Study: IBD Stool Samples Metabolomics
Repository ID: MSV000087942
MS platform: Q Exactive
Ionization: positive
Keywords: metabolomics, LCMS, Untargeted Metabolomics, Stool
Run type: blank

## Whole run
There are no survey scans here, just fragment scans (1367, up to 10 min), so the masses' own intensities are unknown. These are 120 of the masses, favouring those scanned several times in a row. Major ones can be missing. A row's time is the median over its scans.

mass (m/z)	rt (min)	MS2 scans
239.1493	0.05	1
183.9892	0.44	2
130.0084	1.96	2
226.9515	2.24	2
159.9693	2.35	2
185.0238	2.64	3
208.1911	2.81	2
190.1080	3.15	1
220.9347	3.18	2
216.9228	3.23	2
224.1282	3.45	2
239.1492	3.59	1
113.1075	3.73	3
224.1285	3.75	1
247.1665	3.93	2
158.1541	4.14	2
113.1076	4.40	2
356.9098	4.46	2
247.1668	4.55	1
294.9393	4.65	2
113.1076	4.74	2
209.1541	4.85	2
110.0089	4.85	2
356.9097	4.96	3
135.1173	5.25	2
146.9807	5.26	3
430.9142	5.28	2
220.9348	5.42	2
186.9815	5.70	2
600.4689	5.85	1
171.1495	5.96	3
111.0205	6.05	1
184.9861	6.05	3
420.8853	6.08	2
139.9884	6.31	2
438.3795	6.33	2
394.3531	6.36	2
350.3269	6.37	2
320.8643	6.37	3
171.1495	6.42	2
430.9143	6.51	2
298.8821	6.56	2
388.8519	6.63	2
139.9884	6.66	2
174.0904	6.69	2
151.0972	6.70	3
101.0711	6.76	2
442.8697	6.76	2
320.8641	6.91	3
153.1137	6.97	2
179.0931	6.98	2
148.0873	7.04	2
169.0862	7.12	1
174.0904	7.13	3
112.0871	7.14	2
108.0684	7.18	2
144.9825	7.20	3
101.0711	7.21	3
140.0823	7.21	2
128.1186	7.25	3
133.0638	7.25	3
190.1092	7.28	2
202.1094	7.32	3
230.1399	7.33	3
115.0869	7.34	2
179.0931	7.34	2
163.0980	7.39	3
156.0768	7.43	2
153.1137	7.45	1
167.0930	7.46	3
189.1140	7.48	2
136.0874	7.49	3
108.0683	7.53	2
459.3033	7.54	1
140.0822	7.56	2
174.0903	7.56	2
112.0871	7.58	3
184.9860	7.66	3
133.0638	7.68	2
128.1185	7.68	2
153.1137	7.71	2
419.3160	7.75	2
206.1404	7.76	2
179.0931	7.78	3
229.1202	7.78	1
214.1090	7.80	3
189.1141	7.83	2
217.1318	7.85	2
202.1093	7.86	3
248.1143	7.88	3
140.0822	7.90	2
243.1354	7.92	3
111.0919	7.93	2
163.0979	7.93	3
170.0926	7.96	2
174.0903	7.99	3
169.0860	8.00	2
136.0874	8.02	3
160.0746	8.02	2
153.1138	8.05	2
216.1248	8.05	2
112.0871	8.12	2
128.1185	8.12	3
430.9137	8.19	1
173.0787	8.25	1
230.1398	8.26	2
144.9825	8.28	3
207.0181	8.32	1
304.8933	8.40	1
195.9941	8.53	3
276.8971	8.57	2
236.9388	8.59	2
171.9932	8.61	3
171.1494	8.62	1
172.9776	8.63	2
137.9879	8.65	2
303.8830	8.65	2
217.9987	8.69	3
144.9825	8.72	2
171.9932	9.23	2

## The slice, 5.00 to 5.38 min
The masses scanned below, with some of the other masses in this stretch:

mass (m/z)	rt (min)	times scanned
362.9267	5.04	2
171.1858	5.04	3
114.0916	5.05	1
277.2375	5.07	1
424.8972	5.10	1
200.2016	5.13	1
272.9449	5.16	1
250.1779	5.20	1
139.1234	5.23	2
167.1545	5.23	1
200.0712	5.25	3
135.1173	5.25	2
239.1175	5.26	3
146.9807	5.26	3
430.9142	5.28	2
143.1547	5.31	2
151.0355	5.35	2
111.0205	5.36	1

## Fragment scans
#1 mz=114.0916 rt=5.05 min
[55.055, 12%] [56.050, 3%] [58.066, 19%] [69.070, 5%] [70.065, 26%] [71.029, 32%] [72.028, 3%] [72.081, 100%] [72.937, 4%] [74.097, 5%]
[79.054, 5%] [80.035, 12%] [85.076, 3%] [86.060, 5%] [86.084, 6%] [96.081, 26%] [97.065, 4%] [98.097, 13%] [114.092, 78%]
Ion C6H12NO+, likely [M+H]+ of C6H11NO; structure open.
Candidates for C6H11NO [M+H]+, with the chance of each: 3-iminohexan-2-one, CCCC(=N)C(C)=O, p=8%; 2-Acetylpyrrolidine, CC(=O)C1CCCN1, p=5%; 5-iminohexan-2-one, CC(=N)CCC(C)=O, p=3%; other, p=84%
Peak formulas, by exact mass: 114.092 C6H12NO+ (precursor); 96.081 C6H10N+; 86.060 C4H8NO+; 79.054 C6H7+; 72.081 C4H10N+; 70.065 C4H8N+; 69.070 C5H9+; 58.066 C3H8N+; 55.055 C4H7+

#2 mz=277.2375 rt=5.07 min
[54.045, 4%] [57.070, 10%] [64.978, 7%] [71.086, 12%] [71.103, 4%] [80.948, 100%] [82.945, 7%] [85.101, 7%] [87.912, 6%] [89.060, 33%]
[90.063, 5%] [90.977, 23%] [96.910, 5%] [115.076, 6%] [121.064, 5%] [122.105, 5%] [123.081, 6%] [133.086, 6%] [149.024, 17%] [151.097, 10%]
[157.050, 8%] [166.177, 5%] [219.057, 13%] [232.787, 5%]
Ion formula C15H33O4+; adduct and structure open. Some main peaks are unassigned, so the spectrum may be mixed.

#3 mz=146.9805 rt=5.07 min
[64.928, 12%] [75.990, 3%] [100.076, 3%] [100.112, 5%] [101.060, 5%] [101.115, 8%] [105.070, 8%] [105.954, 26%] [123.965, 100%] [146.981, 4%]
Reads as inorganic or metal-containing ion.

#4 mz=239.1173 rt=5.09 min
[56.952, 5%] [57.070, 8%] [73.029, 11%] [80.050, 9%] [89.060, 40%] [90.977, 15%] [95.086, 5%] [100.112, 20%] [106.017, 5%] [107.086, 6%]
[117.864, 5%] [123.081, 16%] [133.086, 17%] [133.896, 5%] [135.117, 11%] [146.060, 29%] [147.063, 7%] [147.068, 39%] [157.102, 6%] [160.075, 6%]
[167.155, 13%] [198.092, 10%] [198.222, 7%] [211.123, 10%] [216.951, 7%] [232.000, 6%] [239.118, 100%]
Ion formula probably C15H15N2O+. A better scan would help confirm this.

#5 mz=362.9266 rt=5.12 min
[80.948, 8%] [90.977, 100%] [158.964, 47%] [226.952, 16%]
Reads as salt cluster ion.

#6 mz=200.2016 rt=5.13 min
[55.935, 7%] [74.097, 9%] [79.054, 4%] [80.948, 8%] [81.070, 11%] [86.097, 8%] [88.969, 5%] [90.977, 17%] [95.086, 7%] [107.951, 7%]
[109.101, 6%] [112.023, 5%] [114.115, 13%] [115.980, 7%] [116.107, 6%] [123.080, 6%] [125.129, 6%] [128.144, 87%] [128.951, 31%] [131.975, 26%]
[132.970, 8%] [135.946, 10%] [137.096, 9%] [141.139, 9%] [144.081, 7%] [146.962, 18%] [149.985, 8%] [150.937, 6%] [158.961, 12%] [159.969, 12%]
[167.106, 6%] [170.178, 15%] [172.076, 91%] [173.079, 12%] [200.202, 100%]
Ion formula probably C12H26NO+. A better scan would help confirm this.

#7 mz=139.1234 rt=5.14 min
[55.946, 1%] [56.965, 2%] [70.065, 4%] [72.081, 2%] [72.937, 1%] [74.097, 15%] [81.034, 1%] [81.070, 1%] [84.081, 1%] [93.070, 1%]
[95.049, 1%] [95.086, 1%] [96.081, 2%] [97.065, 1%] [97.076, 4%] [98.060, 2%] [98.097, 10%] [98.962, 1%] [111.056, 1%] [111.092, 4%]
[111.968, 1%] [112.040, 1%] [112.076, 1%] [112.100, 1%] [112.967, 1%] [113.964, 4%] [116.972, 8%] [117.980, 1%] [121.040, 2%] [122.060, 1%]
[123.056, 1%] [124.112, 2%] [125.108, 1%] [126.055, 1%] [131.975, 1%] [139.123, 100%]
Ion formula probably C8H15N2+. This spectrum alone may not be enough to confirm it.
Peak formulas, by exact mass: 139.123 C8H15N2+ (precursor); 125.108 C7H13N2+; 111.092 C6H11N2+; 98.097 C6H12N+; 97.076 C5H9N2+; 96.081 C6H10N+; 93.070 C7H9+; 84.081 C5H10N+; 81.070 C6H9+; 74.097 C4H12N+; 72.081 C4H10N+; 70.065 C4H8N+

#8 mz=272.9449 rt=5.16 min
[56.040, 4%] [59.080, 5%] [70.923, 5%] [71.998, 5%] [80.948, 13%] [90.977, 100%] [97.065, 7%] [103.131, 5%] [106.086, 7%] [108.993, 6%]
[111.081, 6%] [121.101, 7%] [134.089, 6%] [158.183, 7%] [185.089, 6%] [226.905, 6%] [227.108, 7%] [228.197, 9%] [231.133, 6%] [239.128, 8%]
Reads as inorganic or metal-containing ion. A better scan would help confirm this.

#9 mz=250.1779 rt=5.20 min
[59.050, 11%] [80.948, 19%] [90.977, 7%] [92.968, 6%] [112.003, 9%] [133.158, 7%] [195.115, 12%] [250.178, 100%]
Ion formula C13H25NNaO2+; adduct and structure open. This ion alone may not settle the call.

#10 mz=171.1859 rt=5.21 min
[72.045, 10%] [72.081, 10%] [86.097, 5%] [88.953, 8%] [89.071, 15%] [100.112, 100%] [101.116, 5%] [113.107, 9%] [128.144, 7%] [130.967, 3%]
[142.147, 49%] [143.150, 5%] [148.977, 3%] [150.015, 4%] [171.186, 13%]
Ion C10H23N2+, likely [M+H]+ of C10H22N2; structure open.
Candidates for C10H22N2 [M+H]+, with the chance of each: N,N,N',N'-tetraethylethene-1,2-diamine, CCN(C=CN(CC)CC)CC, p=17%; other, p=83%
Peak formulas, by exact mass: 171.186 C10H23N2+ (precursor); 128.144 C8H18N+; 113.107 C6H13N2+; 100.112 C6H14N+; 86.097 C5H12N+; 72.081 C4H10N+

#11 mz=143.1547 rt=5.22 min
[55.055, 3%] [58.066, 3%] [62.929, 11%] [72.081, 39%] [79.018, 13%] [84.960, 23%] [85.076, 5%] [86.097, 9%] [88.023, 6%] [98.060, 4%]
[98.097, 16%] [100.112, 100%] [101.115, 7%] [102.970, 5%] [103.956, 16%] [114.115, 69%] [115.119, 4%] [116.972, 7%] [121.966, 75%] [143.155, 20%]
Ion C8H19N2+, likely [M+H]+ of C8H18N2; structure open.
Peak formulas, by exact mass: 143.155 C8H19N2+ (precursor); 100.112 C6H14N+; 98.097 C6H12N+; 86.097 C5H12N+; 85.076 C4H9N2+; 72.081 C4H10N+

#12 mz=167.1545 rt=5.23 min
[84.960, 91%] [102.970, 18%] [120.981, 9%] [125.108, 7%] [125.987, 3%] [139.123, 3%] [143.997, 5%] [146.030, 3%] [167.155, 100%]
Ion formula probably C10H19N2+. This spectrum alone may not be enough to confirm it. Some main peaks are unassigned, so the spectrum may be mixed.

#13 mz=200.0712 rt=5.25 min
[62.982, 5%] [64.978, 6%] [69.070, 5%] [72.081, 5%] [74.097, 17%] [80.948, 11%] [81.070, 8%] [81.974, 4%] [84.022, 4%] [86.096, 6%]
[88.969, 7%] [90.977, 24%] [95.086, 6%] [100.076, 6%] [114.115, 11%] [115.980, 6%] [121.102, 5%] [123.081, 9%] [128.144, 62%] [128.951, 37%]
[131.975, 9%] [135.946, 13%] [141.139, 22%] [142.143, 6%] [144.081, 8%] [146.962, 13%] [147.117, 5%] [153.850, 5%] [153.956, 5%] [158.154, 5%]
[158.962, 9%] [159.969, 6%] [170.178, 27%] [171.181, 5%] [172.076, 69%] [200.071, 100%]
Precursor loses CO to 172.076. Low-mass fragments fit 144.081 C10H10N+, 123.081 C8H11O+, 121.102 C9H13+.

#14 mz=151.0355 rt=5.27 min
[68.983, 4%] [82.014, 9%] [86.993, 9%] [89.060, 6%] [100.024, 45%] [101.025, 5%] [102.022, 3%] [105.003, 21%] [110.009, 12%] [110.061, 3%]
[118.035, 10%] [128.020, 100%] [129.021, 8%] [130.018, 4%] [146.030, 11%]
Reads as magnesium adduct ion (MgC5H7N2O2+).

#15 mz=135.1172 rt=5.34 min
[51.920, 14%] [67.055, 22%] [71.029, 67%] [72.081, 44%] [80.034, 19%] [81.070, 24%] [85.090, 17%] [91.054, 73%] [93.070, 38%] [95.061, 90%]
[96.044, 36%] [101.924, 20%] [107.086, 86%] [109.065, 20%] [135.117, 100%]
[M+H-H2O]+ of C10H16O; best candidate, uncertain: Carveol, C=C(C)C1CC=C(C)C(O)C1.

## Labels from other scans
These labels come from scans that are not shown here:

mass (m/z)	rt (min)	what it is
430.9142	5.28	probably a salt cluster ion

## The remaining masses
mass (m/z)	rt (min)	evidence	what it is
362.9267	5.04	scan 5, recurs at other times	probably a salt cluster ion (perhaps background, or a peak's tail)
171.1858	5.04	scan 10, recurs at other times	probably C10H22N2 [M+H]+ (perhaps background, or a peak's tail)
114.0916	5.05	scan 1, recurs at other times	probably C6H11NO [M+H]+ (perhaps background, or a peak's tail)
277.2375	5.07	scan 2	probably C15H33O4+ (the spectrum may be mixed)
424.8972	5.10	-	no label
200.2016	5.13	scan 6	tentatively C12H26NO+
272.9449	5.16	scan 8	probably an inorganic or metal-containing ion
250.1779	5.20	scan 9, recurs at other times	probably C13H25NNaO2+ (perhaps background, or a peak's tail)
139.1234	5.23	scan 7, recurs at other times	tentatively C8H15N2+ (perhaps background, or a peak's tail)
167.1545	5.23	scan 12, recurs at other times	tentatively C10H19N2+ (the spectrum may be mixed) (perhaps background, or a peak's tail)
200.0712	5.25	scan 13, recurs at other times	no label (perhaps background, or a peak's tail)
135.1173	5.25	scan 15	tentatively Carveol, C10H16O [M+H-H2O]+
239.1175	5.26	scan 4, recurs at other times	tentatively C15H15N2O+ (perhaps background, or a peak's tail)
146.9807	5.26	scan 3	probably an inorganic or metal-containing ion
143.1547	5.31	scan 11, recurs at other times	probably C8H18N2 [M+H]+ (perhaps background, or a peak's tail)
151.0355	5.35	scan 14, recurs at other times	probably a magnesium adduct ion (perhaps background, or a peak's tail)
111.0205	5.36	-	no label